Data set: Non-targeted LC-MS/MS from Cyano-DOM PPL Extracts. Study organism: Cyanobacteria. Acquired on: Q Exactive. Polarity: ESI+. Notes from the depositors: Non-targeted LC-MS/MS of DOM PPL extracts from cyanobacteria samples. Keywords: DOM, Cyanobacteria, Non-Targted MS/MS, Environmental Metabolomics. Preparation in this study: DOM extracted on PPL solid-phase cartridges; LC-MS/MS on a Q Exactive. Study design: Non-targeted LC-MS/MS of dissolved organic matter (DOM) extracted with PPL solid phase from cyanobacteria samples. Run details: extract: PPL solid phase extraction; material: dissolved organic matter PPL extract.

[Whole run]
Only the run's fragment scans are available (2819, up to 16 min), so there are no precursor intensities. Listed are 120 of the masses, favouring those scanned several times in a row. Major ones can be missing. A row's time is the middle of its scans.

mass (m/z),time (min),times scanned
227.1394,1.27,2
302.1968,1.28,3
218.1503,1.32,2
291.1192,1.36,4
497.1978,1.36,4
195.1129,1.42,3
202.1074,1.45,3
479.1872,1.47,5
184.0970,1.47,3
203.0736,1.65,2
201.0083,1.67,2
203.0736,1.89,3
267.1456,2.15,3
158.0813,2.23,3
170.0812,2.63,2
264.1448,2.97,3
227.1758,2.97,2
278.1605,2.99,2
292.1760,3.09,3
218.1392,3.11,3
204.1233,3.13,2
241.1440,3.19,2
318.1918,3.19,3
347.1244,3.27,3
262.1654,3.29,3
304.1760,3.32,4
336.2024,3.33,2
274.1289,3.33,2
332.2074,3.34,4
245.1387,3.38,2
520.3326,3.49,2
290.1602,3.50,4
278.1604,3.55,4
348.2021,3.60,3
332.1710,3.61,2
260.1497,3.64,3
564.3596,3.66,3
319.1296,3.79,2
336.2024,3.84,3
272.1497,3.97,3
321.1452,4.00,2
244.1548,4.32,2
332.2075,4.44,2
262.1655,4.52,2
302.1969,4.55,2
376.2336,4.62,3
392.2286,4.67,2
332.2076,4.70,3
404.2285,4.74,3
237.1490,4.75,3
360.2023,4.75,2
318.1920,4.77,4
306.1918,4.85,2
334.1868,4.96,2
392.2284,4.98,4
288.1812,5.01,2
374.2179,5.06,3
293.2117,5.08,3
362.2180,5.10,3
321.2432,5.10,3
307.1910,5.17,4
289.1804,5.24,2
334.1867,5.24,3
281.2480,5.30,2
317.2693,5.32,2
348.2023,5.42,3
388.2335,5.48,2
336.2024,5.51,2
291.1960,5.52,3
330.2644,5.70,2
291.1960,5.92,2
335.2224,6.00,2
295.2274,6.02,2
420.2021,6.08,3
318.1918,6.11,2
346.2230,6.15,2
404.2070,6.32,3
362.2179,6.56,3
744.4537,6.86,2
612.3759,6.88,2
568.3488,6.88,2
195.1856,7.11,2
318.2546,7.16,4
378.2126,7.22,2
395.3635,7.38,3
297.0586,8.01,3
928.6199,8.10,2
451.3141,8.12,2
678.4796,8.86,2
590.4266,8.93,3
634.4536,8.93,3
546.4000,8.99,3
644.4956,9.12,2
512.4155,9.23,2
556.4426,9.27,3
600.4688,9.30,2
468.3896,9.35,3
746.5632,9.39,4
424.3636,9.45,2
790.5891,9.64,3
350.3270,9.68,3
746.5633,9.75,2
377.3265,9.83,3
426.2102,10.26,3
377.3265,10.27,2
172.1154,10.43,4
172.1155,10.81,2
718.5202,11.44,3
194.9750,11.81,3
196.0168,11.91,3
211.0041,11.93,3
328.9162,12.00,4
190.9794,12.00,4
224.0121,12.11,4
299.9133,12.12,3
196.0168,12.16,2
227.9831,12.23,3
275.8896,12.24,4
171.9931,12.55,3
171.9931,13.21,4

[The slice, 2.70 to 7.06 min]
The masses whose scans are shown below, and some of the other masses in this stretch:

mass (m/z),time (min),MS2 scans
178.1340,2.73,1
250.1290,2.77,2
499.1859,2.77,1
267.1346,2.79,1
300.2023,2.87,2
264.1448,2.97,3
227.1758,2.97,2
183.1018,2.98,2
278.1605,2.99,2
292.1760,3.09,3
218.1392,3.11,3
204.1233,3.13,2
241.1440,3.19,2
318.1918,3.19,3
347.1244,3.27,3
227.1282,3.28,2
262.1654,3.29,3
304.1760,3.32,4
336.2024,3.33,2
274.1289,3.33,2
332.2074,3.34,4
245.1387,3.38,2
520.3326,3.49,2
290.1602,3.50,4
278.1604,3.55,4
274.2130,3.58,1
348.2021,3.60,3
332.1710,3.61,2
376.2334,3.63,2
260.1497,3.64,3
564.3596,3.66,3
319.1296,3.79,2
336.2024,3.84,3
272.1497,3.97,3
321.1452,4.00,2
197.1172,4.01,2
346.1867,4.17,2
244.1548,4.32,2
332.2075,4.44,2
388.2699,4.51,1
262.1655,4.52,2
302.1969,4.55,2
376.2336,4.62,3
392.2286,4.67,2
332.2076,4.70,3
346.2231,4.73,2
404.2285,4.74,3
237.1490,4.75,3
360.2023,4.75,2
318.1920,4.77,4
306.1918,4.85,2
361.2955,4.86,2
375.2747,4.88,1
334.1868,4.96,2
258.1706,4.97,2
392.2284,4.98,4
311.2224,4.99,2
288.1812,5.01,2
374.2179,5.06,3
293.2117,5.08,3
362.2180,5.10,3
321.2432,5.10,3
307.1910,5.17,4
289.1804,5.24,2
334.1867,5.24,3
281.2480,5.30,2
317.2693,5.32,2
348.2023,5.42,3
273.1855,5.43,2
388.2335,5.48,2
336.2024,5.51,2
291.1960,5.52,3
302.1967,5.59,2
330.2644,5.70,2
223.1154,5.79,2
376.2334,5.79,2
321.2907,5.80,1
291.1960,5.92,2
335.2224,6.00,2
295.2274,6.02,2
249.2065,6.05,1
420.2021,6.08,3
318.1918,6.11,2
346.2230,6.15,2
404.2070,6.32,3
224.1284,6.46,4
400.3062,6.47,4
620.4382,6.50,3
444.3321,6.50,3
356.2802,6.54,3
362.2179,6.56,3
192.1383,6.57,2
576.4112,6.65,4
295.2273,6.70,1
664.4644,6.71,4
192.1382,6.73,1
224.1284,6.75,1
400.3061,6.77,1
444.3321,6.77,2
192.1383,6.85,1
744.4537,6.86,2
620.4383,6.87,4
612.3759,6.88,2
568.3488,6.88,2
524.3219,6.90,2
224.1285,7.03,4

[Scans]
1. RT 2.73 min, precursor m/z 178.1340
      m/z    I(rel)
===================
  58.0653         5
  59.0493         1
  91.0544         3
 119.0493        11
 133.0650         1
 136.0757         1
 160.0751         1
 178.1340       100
Tentative composition C10H16N3+. A better scan would help confirm this.

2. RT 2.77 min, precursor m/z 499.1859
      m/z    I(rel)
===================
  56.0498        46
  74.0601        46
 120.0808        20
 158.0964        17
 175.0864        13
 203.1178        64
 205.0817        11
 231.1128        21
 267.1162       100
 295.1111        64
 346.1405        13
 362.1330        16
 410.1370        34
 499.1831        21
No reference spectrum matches. Candidate ion formulas, none certain: C21H31N4O8S+, score 0.16. By mass alone: 158.0964 C11H12N+, 120.0808 C8H10N+, 74.0601 C3H8NO+, 56.0498 C3H6N+.

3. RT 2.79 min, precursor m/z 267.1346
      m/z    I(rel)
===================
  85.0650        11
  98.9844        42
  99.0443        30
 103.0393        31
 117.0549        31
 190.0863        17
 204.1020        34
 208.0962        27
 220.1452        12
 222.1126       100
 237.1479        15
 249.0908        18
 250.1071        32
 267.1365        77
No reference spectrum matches. No formula scored well. Neutral losses: NH3 to 250.1071, CH3NO to 222.1126. By mass alone: 117.0549 C5H9O3+, 103.0393 C4H7O3+, 99.0443 C5H7O2+, 85.0650 C5H9O+.

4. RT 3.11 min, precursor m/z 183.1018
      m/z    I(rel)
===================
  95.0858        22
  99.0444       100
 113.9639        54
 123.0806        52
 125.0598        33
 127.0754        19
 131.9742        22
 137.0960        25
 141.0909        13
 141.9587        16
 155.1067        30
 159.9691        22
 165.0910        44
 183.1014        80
Ion C10H15O3+, likely [M+H]+ of C10H14O3; structure open. (p = 0.84).
Peak assignments:
  183.1014 precursor
  165.0910 C10H13O2+ loss of H2O
  155.1067 C9H15O2+ loss of CO
  141.0909 C8H13O2+ loss of C2H2O
  137.0960 C9H13O+ loss of CH2O2
  127.0754 C7H11O2+ loss of C3H4O
  125.0598 C7H9O2+ loss of C3H6O
  123.0806 C8H11O+ loss of C2H4O2
  99.0444 C5H7O2+ loss of C5H8O
  95.0858 C7H11+ loss of C3H4O3

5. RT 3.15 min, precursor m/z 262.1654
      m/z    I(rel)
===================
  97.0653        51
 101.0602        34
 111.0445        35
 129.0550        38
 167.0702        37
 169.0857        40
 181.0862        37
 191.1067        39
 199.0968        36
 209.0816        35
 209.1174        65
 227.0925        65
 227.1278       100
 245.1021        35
Ion C12H24NO5+, likely [M+NH4]+ of C12H20O5; structure open. (p = 0.79).
Peak assignments:
  227.1278 C12H19O4+ loss of H2O + NH3
  209.1174 C12H17O3+ loss of 2 H2O + NH3
  199.0968 C10H15O4+
  191.1067 C12H15O2+
  181.0862 C10H13O3+
  169.0857 C9H13O3+
  167.0702 C9H11O3+
  129.0550 C6H9O3+
  111.0445 C6H7O2+
  101.0602 C5H9O2+
  97.0653 C6H9O+

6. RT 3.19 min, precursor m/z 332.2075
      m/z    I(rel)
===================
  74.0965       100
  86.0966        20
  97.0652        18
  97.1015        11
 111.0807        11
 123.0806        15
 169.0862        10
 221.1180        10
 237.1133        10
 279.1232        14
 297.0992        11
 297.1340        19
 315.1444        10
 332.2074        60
The ion is C16H30NO6+. A better scan would help confirm this. (p = 0.93).
Peak assignments:
  332.2074 precursor
  237.1133 C13H17O4+
  221.1180 C13H17O3+
  169.0862 C9H13O3+
  123.0806 C8H11O+
  111.0807 C7H11O+
  97.1015 C7H13+
  97.0652 C6H9O+

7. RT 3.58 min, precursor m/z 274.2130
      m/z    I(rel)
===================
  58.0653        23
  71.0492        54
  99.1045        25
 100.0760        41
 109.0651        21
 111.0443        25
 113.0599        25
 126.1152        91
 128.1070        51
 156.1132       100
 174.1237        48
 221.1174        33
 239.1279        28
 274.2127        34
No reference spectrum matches. Candidate ion formulas, none certain: C13H28N3O3+, score 0.32. By mass alone: 174.1237 C7H16N3O2+, 156.1132 C7H14N3O+, 128.1070 C7H14NO+, 113.0599 C6H9O2+, 109.0651 C7H9O+, 100.0760 C5H10NO+, 71.0492 C4H7O+, 58.0653 C3H8N+.

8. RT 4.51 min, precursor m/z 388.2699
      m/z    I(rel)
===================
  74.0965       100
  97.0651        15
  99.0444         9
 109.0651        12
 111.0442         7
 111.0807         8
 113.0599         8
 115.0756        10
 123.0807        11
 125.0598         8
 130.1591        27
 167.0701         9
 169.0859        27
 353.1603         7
Tentative composition C20H38NO6+. The call may need more than this one scan. (p = 0.56).
Peak assignments:
  169.0859 C9H13O3+
  167.0701 C9H11O3+
  125.0598 C7H9O2+
  123.0807 C8H11O+
  115.0756 C6H11O2+
  113.0599 C6H9O2+
  111.0807 C7H11O+
  111.0442 C6H7O2+
  109.0651 C7H9O+
  99.0444 C5H7O2+
  97.0651 C6H9O+

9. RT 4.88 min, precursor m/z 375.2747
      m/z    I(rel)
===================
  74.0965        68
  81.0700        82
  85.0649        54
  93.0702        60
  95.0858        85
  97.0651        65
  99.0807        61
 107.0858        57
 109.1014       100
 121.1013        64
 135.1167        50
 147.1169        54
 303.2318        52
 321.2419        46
Tentative composition C20H39O6+. (p = 0.85).
Peak assignments:
  321.2419 C20H33O3+ loss of 3 H2O
  303.2318 C20H31O2+
  147.1169 C11H15+
  135.1167 C10H15+
  121.1013 C9H13+
  109.1014 C8H13+
  107.0858 C8H11+
  99.0807 C6H11O+
  97.0651 C6H9O+
  95.0858 C7H11+
  93.0702 C7H9+
  85.0649 C5H9O+
  81.0700 C6H9+

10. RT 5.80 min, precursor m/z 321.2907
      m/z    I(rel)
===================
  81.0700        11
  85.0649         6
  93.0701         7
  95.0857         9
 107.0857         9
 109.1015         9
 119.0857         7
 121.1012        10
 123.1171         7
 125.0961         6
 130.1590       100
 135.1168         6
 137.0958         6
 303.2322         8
Tentative composition C20H37N2O+. The call may need more than this one scan. (p = 0.52).
Peak assignments:
  137.0958 C9H13O+
  135.1168 C10H15+
  130.1590 C8H20N+
  125.0961 C8H13O+
  123.1171 C9H15+
  121.1012 C9H13+
  119.0857 C9H11+
  109.1015 C8H13+
  107.0857 C8H11+
  95.0857 C7H11+
  93.0701 C7H9+
  85.0649 C5H9O+
  81.0700 C6H9+

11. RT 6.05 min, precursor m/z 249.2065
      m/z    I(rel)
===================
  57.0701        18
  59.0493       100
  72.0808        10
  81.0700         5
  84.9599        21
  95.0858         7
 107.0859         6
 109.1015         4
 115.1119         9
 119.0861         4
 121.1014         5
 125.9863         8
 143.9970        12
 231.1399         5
Ion C13H29O4+, likely [M+H]+ of C13H28O4; structure open. (p = 0.88). Class: Organooxygen compounds.
Candidates for C13H28O4 [M+H]+, with the chance of each:
  Tripropylene glycol butyl ether, CCCCOC(CC)OC(C)COC(O)CC (0.18)
  3-[3-(3-butoxypropoxy)propoxy]propan-1-ol, CCCCOCCCOCCCOCCCO (0.07)
  CC(C)(C)OCCCOCCCOCCCO (0.05)
  Tri(propylene glycol) butyl ether, CCCCOCC(C)OCC(C)OCC(C)O (0.04)
  1-[1-(1-butoxypropan-2-yloxy)propan-2-yloxy]propan-1-ol, CCCCOCC(C)OCC(C)OC(O)CC (0.03)
  not listed (0.63)
Peak assignments:
  121.1014 C9H13+
  119.0861 C9H11+
  115.1119 C7H15O+
  109.1015 C8H13+
  107.0859 C8H11+
  95.0858 C7H11+
  81.0700 C6H9+
  59.0493 C3H7O+
  57.0701 C4H9+

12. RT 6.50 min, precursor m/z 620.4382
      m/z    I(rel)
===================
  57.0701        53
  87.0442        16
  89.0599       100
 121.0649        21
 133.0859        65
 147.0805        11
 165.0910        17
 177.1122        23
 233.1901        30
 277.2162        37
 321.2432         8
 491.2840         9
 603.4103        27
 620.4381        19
The ion is C32H62NO10+. (p = 1.00).
Peak assignments:
  620.4381 precursor
  603.4103 C32H59O10+ loss of NH3
  491.2840 C24H43O10+
  321.2432 C20H33O3+
  277.2162 C18H29O2+
  233.1901 C16H25O+
  177.1122 C8H17O4+
  165.0910 C10H13O2+
  147.0805 C10H11O+
  133.0859 C6H13O3+
  121.0649 C8H9O+
  89.0599 C4H9O2+
  87.0442 C4H7O2+
  57.0701 C4H9+

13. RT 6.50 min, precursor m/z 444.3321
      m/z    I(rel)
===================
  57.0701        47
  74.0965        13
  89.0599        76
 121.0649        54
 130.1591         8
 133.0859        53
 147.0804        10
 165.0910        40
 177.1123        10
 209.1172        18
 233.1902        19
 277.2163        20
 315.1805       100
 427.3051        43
The ion is C24H46NO6+. (p = 1.00).
Peak assignments:
  427.3051 C24H43O6+ loss of NH3
  315.1805 C16H27O6+
  233.1902 C16H25O+
  209.1172 C12H17O3+
  165.0910 C10H13O2+
  147.0804 C10H11O+
  121.0649 C8H9O+
  57.0701 C4H9+

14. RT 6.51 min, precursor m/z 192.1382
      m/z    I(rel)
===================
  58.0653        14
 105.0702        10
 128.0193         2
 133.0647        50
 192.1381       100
The ion is C12H18NO+. (p = 0.91).
Peak assignments:
  192.1381 precursor
  133.0647 C9H9O+ loss of C3H9N
  105.0702 C8H9+ loss of C4H9NO
  58.0653 C3H8N+

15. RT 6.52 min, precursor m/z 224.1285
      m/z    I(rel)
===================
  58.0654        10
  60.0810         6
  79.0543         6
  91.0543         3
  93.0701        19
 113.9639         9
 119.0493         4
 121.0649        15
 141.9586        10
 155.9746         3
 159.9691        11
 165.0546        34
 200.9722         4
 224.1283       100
The ion is C12H18NO3+. (p = 1.00).
Peak assignments:
  224.1283 precursor
  165.0546 C9H9O3+ loss of C3H9N
  121.0649 C8H9O+
  119.0493 C8H7O+
  93.0701 C7H9+
  91.0543 C7H7+
  79.0543 C6H7+
  60.0810 C3H10N+
  58.0654 C3H8N+

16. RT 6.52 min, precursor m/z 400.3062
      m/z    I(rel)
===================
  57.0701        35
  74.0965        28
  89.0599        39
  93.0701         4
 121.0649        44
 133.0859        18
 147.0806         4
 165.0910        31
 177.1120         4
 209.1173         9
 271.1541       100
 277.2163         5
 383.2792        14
The ion is C22H42NO5+. (p = 1.00). Class: Benzene and substituted derivatives.
Peak assignments:
  383.2792 C22H39O5+ loss of NH3
  271.1541 C14H23O5+
  209.1173 C12H17O3+
  165.0910 C10H13O2+
  147.0806 C10H11O+
  121.0649 C8H9O+
  93.0701 C7H9+
  57.0701 C4H9+

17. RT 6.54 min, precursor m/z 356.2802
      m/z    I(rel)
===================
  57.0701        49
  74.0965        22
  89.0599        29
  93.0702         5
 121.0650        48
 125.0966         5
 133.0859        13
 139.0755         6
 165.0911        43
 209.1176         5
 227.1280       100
The ion is C20H38NO4+. (p = 1.00).
Peak assignments:
  227.1280 C12H19O4+
  165.0911 C10H13O2+
  139.0755 C8H11O2+
  125.0966 C8H13O+
  121.0650 C8H9O+
  93.0702 C7H9+
  57.0701 C4H9+

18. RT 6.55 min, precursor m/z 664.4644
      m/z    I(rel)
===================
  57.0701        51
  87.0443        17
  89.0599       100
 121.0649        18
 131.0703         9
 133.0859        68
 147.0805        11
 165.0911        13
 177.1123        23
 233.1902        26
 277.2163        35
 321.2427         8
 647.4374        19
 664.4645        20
Level 3: related to the [M+NH4]+ ion of Nonoxynol-9, CCCCCCCCCc1ccc(OCCOCCOCCOCCOCCOCCOCCOCCOCCO)cc1, with +CH2O (+30.0106 Da). So [M+NH4]+ of C34H62O11. The link is tentative.
Peak assignments:
  664.4645 precursor
  647.4374 C34H63O11+ loss of NH3
  321.2427 C20H33O3+
  277.2163 C18H29O2+
  177.1123 C8H17O4+
  165.0911 C10H13O2+
  147.0805 C10H11O+
  133.0859 C6H13O3+
  131.0703 C6H11O3+
  121.0649 C8H9O+
  89.0599 C4H9O2+
  87.0443 C4H7O2+
  57.0701 C4H9+

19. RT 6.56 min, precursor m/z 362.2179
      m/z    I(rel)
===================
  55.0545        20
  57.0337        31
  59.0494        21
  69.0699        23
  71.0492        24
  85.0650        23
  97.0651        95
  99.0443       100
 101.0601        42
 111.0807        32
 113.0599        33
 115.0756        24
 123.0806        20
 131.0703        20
Ion C17H32NO7+, likely [M+NH4]+ of C17H28O7; structure open. (p = 0.75).
Peak assignments:
  131.0703 C6H11O3+
  123.0806 C8H11O+
  115.0756 C6H11O2+
  113.0599 C6H9O2+
  111.0807 C7H11O+
  101.0601 C5H9O2+
  99.0443 C5H7O2+
  97.0651 C6H9O+
  85.0650 C5H9O+
  71.0492 C4H7O+
  69.0699 C5H9+
  59.0494 C3H7O+
  57.0337 C3H5O+
  55.0545 C4H7+

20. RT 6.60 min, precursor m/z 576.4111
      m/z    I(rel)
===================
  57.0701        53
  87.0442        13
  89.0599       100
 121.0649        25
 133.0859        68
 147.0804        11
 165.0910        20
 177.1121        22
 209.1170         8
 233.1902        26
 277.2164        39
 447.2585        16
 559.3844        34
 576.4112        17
The ion is C30H58NO9+. (p = 1.00).
Peak assignments:
  576.4112 precursor
  559.3844 C30H55O9+ loss of NH3
  447.2585 C22H39O9+
  277.2164 C18H29O2+
  233.1902 C16H25O+
  209.1170 C12H17O3+
  177.1121 C8H17O4+
  165.0910 C10H13O2+
  147.0804 C10H11O+
  133.0859 C6H13O3+
  121.0649 C8H9O+
  89.0599 C4H9O2+
  87.0442 C4H7O2+
  57.0701 C4H9+

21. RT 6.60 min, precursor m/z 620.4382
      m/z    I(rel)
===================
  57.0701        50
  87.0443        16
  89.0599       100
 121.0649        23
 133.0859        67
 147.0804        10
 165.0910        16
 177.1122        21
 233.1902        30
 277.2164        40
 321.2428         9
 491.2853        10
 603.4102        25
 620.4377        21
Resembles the [M+NH4]+ spectrum of Nonoxynol-9 (CCCCCCCCCc1ccc(OCCOCCOCCOCCOCCOCCOCCOCCOCCO)cc1, m/z 634.4525); the precursor differs by -CH2. Ion C32H62NO10+, neutral C32H58O10. Reads as one CH2 fewer (demethylated form or lower homolog). The formula is firmer than the structure.
Peak assignments:
  620.4377 precursor
  603.4102 C32H59O10+ loss of NH3
  491.2853 C24H43O10+
  321.2428 C20H33O3+
  277.2164 C18H29O2+
  233.1902 C16H25O+
  177.1122 C8H17O4+
  165.0910 C10H13O2+
  147.0804 C10H11O+
  133.0859 C6H13O3+
  121.0649 C8H9O+
  89.0599 C4H9O2+
  87.0443 C4H7O2+
  57.0701 C4H9+

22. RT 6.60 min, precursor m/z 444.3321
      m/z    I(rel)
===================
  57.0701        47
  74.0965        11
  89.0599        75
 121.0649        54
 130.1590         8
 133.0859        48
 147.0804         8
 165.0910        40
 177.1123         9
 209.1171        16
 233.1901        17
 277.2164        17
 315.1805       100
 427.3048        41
The ion is C24H46NO6+. (p = 1.00).
Peak assignments:
  427.3048 C24H43O6+ loss of NH3
  315.1805 C16H27O6+
  233.1901 C16H25O+
  209.1171 C12H17O3+
  165.0910 C10H13O2+
  147.0804 C10H11O+
  121.0649 C8H9O+
  57.0701 C4H9+

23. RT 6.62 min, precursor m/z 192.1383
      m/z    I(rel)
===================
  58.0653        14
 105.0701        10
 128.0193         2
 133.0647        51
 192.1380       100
The ion is C12H18NO+. (p = 0.91).
Peak assignments:
  192.1380 precursor
  133.0647 C9H9O+ loss of C3H9N
  105.0701 C8H9+ loss of C4H9NO
  58.0653 C3H8N+

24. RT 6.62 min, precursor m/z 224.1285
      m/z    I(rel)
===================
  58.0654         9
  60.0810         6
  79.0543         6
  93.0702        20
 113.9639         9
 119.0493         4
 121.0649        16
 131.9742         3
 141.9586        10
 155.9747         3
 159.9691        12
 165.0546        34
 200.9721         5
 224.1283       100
The ion is C12H18NO3+. (p = 1.00).
Peak assignments:
  224.1283 precursor
  165.0546 C9H9O3+ loss of C3H9N
  121.0649 C8H9O+
  119.0493 C8H7O+
  93.0702 C7H9+
  79.0543 C6H7+
  60.0810 C3H10N+
  58.0654 C3H8N+

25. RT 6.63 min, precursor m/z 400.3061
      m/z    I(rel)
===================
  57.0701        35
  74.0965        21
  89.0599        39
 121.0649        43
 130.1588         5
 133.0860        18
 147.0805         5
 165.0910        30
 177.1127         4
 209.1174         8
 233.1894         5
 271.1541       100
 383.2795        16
The ion is C22H42NO5+. (p = 1.00).
Peak assignments:
  383.2795 C22H39O5+ loss of NH3
  271.1541 C14H23O5+
  209.1174 C12H17O3+
  165.0910 C10H13O2+
  147.0805 C10H11O+
  121.0649 C8H9O+
  57.0701 C4H9+

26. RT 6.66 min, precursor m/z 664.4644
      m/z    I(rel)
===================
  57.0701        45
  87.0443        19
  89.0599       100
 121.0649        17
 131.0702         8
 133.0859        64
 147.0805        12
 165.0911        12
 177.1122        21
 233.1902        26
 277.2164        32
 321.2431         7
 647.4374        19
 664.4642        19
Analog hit: Nonoxynol-9 | CCCCCCCCCc1ccc(OCCOCCOCCOCCOCCOCCOCCOCCOCCO)cc1 | [M+NH4]+ | delta +30.0106 | +CH2O. So [M+NH4]+ of C34H62O11. The formula is firmer than the structure.
Peak assignments:
  664.4642 precursor
  647.4374 C34H63O11+ loss of NH3
  321.2431 C20H33O3+
  277.2164 C18H29O2+
  177.1122 C8H17O4+
  165.0911 C10H13O2+
  147.0805 C10H11O+
  133.0859 C6H13O3+
  131.0702 C6H11O3+
  121.0649 C8H9O+
  89.0599 C4H9O2+
  87.0443 C4H7O2+
  57.0701 C4H9+

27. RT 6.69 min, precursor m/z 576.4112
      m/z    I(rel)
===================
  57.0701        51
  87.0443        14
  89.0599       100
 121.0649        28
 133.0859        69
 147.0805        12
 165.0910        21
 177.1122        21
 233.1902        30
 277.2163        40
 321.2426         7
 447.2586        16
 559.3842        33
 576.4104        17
The ion is C30H58NO9+. (p = 1.00).
Peak assignments:
  576.4104 precursor
  559.3842 C30H55O9+ loss of NH3
  447.2586 C22H39O9+
  277.2163 C18H29O2+
  233.1902 C16H25O+
  177.1122 C8H17O4+
  165.0910 C10H13O2+
  147.0805 C10H11O+
  133.0859 C6H13O3+
  121.0649 C8H9O+
  89.0599 C4H9O2+
  87.0443 C4H7O2+
  57.0701 C4H9+

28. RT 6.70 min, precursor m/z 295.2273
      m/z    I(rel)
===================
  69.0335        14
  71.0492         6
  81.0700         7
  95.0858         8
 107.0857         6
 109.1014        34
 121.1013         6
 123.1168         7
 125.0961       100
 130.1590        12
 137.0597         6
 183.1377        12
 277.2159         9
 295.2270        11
The ion is C18H31O3+. (p = 1.00).
Peak assignments:
  295.2270 precursor
  277.2159 C18H29O2+ loss of H2O
  183.1377 C11H19O2+
  137.0597 C8H9O2+
  125.0961 C8H13O+
  123.1168 C9H15+
  121.1013 C9H13+
  109.1014 C8H13+
  107.0857 C8H11+
  95.0858 C7H11+
  81.0700 C6H9+
  71.0492 C4H7O+
  69.0335 C4H5O+

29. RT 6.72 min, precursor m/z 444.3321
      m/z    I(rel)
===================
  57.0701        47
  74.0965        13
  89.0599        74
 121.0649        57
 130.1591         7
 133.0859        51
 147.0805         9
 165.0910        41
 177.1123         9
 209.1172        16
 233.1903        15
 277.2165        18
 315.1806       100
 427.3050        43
The ion is C24H46NO6+. (p = 1.00).
Peak assignments:
  427.3050 C24H43O6+ loss of NH3
  315.1806 C16H27O6+
  233.1903 C16H25O+
  209.1172 C12H17O3+
  165.0910 C10H13O2+
  147.0805 C10H11O+
  121.0649 C8H9O+
  57.0701 C4H9+

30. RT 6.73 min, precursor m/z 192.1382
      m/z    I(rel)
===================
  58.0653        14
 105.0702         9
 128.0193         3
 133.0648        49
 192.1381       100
The ion is C12H18NO+. (p = 0.91).
Peak assignments:
  192.1381 precursor
  133.0648 C9H9O+ loss of C3H9N
  105.0702 C8H9+ loss of C4H9NO
  58.0653 C3H8N+

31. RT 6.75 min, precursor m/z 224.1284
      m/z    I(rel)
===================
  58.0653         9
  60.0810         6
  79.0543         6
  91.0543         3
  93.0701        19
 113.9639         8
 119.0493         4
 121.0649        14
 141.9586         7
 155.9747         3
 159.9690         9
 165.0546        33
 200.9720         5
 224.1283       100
The ion is C12H18NO3+. (p = 1.00).
Peak assignments:
  224.1283 precursor
  165.0546 C9H9O3+ loss of C3H9N
  121.0649 C8H9O+
  119.0493 C8H7O+
  93.0701 C7H9+
  91.0543 C7H7+
  79.0543 C6H7+
  60.0810 C3H10N+
  58.0653 C3H8N+

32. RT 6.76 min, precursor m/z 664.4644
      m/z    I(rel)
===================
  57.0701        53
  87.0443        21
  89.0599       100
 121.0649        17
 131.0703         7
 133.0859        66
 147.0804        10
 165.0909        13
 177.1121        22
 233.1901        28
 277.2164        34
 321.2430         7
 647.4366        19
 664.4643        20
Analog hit: Nonoxynol-9 | CCCCCCCCCc1ccc(OCCOCCOCCOCCOCCOCCOCCOCCOCCO)cc1 | [M+NH4]+ | delta +30.0106 | +CH2O. Formula C34H62O11, [M+NH4]+. The link is tentative.
Peak assignments:
  664.4643 precursor
  647.4366 C34H63O11+ loss of NH3
  321.2430 C20H33O3+
  277.2164 C18H29O2+
  177.1121 C8H17O4+
  165.0909 C10H13O2+
  147.0804 C10H11O+
  133.0859 C6H13O3+
  131.0703 C6H11O3+
  121.0649 C8H9O+
  89.0599 C4H9O2+
  87.0443 C4H7O2+
  57.0701 C4H9+

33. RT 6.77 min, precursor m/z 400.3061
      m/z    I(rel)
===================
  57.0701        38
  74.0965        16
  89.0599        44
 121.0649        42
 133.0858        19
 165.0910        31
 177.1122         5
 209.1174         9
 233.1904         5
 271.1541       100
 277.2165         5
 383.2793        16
The ion is C22H42NO5+. (p = 1.00). Class: Benzene and substituted derivatives.
Peak assignments:
  383.2793 C22H39O5+ loss of NH3
  271.1541 C14H23O5+
  209.1174 C12H17O3+
  165.0910 C10H13O2+
  121.0649 C8H9O+
  57.0701 C4H9+

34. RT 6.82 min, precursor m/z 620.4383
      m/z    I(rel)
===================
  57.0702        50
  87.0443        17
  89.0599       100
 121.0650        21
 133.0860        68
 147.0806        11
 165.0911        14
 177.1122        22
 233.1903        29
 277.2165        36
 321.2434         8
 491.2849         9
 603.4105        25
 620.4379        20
The ion is C32H62NO10+. (p = 1.00).
Peak assignments:
  620.4379 precursor
  603.4105 C32H59O10+ loss of NH3
  491.2849 C24H43O10+
  321.2434 C20H33O3+
  277.2165 C18H29O2+
  233.1903 C16H25O+
  177.1122 C8H17O4+
  165.0911 C10H13O2+
  147.0806 C10H11O+
  133.0860 C6H13O3+
  121.0650 C8H9O+
  89.0599 C4H9O2+
  87.0443 C4H7O2+
  57.0702 C4H9+

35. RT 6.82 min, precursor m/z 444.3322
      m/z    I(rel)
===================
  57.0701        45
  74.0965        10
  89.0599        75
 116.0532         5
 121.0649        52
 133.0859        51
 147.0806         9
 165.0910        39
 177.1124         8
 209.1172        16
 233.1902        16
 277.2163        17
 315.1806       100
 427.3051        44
The ion is C24H46NO6+. (p = 1.00). Class: Benzene and substituted derivatives.
Peak assignments:
  427.3051 C24H43O6+ loss of NH3
  315.1806 C16H27O6+
  233.1902 C16H25O+
  209.1172 C12H17O3+
  165.0910 C10H13O2+
  147.0806 C10H11O+
  121.0649 C8H9O+
  57.0701 C4H9+

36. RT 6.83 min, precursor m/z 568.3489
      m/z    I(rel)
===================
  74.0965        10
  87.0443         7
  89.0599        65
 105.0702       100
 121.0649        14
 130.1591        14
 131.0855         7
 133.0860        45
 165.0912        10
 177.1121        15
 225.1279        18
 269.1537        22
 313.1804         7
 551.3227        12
The ion is C30H50NO9+. (p = 0.92).
Peak assignments:
  551.3227 C30H47O9+ loss of NH3
  269.1537 C18H21O2+
  225.1279 C16H17O+
  177.1121 C8H17O4+
  165.0912 C10H13O2+
  133.0860 C6H13O3+
  131.0855 C10H11+
  121.0649 C8H9O+
  105.0702 C8H9+
  89.0599 C4H9O2+
  87.0443 C4H7O2+

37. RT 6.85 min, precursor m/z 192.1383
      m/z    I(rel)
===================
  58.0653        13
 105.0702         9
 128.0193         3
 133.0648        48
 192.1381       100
The ion is C12H18NO+. (p = 0.91).
Peak assignments:
  192.1381 precursor
  133.0648 C9H9O+ loss of C3H9N
  105.0702 C8H9+ loss of C4H9NO
  58.0653 C3H8N+

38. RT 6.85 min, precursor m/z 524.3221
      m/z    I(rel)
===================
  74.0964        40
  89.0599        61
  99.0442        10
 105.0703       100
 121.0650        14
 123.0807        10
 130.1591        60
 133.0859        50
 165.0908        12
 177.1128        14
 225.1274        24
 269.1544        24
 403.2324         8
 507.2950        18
Tentative composition C28H46NO8+. (p = 0.84).
Peak assignments:
  507.2950 C28H43O8+ loss of NH3
  403.2324 C20H35O8+
  269.1544 C18H21O2+
  225.1274 C16H17O+
  165.0908 C10H13O2+
  123.0807 C8H11O+
  121.0650 C8H9O+
  105.0703 C8H9+
  99.0442 C5H7O2+

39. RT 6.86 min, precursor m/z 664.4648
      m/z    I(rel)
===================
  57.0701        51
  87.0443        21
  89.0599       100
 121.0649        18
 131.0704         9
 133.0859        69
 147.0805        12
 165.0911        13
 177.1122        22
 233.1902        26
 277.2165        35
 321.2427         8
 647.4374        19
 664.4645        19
Level 3: related to the [M+NH4]+ ion of Nonoxynol-9, CCCCCCCCCc1ccc(OCCOCCOCCOCCOCCOCCOCCOCCOCCO)cc1, with +CH2O (+30.0106 Da). Ion C34H66NO11+, neutral C34H62O11. The scaffold is a hypothesis.
Peak assignments:
  664.4645 precursor
  647.4374 C34H63O11+ loss of NH3
  321.2427 C20H33O3+
  277.2165 C18H29O2+
  177.1122 C8H17O4+
  165.0911 C10H13O2+
  147.0805 C10H11O+
  133.0859 C6H13O3+
  131.0704 C6H11O3+
  121.0649 C8H9O+
  89.0599 C4H9O2+
  87.0443 C4H7O2+
  57.0701 C4H9+

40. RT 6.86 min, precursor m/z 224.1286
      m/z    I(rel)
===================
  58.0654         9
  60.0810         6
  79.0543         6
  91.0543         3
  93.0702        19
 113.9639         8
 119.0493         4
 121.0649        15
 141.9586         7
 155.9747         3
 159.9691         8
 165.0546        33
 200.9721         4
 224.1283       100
The ion is C12H18NO3+. (p = 1.00).
Peak assignments:
  224.1283 precursor
  165.0546 C9H9O3+ loss of C3H9N
  121.0649 C8H9O+
  119.0493 C8H7O+
  93.0702 C7H9+
  91.0543 C7H7+
  79.0543 C6H7+
  60.0810 C3H10N+
  58.0654 C3H8N+

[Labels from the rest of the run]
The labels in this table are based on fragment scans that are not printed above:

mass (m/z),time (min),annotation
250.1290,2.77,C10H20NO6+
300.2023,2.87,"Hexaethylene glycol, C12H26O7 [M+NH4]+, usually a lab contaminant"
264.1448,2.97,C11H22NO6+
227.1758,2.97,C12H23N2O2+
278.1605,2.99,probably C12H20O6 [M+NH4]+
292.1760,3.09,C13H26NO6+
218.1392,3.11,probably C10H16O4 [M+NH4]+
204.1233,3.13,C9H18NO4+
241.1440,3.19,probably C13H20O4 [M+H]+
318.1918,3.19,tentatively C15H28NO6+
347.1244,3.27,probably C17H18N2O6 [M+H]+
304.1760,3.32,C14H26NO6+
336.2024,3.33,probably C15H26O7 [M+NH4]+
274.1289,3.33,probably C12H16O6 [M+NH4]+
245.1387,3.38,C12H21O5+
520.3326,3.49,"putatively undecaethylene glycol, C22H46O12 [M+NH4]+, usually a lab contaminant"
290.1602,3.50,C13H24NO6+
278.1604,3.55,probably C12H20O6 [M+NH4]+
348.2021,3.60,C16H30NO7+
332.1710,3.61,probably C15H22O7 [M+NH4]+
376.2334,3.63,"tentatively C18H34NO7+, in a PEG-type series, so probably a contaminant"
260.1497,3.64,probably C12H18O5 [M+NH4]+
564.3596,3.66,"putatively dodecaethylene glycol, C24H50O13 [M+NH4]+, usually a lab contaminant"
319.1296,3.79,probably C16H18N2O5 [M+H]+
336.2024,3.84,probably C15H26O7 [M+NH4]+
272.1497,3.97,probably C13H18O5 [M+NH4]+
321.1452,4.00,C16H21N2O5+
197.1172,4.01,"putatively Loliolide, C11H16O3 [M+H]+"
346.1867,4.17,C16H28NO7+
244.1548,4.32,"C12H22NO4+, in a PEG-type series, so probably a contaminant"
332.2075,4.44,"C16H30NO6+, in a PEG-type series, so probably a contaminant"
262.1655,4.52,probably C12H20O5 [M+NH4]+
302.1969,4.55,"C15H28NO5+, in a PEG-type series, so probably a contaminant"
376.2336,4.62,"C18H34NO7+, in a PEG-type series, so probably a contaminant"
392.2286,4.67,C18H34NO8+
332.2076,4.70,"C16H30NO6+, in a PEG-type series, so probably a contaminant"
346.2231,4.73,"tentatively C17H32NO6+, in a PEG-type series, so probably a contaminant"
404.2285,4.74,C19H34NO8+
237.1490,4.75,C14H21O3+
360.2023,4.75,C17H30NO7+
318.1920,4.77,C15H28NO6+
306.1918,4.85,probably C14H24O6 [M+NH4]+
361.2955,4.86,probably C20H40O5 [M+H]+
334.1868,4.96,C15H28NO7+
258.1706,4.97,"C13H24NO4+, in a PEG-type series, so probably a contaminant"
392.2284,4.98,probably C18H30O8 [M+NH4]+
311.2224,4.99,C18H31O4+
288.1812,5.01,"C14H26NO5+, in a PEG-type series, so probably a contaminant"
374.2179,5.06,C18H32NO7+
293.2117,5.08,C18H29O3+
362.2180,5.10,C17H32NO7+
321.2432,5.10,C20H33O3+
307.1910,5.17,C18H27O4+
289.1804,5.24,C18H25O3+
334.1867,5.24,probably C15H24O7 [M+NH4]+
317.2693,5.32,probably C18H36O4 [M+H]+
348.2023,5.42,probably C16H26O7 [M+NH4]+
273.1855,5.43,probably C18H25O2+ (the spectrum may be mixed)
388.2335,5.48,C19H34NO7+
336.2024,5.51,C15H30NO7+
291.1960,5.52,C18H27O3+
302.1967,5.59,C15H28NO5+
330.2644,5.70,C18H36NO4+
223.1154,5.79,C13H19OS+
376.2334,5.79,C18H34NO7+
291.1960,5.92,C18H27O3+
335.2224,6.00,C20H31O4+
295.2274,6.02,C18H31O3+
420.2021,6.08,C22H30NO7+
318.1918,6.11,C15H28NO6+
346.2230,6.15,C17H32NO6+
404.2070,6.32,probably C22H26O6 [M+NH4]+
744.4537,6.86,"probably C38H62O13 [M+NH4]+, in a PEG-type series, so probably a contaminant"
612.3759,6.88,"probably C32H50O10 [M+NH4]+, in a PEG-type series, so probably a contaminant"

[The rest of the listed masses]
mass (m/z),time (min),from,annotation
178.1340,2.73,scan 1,tentatively C10H16N3+
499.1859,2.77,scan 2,unlabelled
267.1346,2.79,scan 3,unlabelled
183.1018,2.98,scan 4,probably C10H14O3 [M+H]+
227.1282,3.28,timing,probably [M+H-H2O]+ of the molecule that gives 262.1654 (C12H20O5)
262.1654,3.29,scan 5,probably C12H20O5 [M+NH4]+
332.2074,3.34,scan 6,"probably C16H30NO6+, in a PEG-type series, so probably a contaminant"
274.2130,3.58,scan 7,unlabelled
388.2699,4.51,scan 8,tentatively C20H38NO6+
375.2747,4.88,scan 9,tentatively C20H39O6+
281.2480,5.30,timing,probably [M+H-2H2O]+ of the molecule that gives 317.2693 (C18H36O4)
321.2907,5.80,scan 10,tentatively C20H37N2O+
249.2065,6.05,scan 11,probably C13H28O4 [M+H]+
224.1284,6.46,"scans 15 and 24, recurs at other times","C12H18NO3+ (perhaps background, or a peak's tail)"
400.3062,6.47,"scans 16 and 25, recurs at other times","C22H42NO5+ (perhaps background, or a peak's tail)"
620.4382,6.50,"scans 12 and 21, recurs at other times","probably C32H58O10 [M+NH4]+ (perhaps background, or a peak's tail)"
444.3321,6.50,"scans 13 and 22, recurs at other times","C24H46NO6+ (perhaps background, or a peak's tail)"
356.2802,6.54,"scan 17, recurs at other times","C20H38NO4+ (perhaps background, or a peak's tail)"
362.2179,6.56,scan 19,probably C17H28O7 [M+NH4]+
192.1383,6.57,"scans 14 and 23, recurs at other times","C12H18NO+ (perhaps background, or a peak's tail)"
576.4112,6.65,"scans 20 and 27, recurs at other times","C30H58NO9+ (perhaps background, or a peak's tail)"
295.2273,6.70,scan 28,C18H31O3+
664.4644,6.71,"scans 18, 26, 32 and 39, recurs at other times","probably C34H62O11 [M+NH4]+ (perhaps background, or a peak's tail)"
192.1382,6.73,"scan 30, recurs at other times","C12H18NO+ (perhaps background, or a peak's tail)"
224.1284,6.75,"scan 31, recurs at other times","C12H18NO3+ (perhaps background, or a peak's tail)"
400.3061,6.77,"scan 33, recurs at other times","C22H42NO5+ (perhaps background, or a peak's tail)"
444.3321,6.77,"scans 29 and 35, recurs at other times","C24H46NO6+ (perhaps background, or a peak's tail)"
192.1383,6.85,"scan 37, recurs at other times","C12H18NO+ (perhaps background, or a peak's tail)"
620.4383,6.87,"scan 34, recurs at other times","C32H62NO10+ (perhaps background, or a peak's tail)"
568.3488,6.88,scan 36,"C30H50NO9+, in a PEG-type series, so probably a contaminant"
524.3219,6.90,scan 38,"tentatively C28H46NO8+, in a PEG-type series, so probably a contaminant"
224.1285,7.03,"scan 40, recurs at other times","C12H18NO3+ (perhaps background, or a peak's tail)"

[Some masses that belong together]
- At 3.29 min, 2 masses probably come from one molecule, C12H20O5: 262.1654 [M+NH4]+ and 227.1282 [M+H-H2O]+.
- At 5.32 min, 2 masses probably come from one molecule, C18H36O4: 317.2693 [M+H]+ and 281.2480 [M+H-2H2O]+.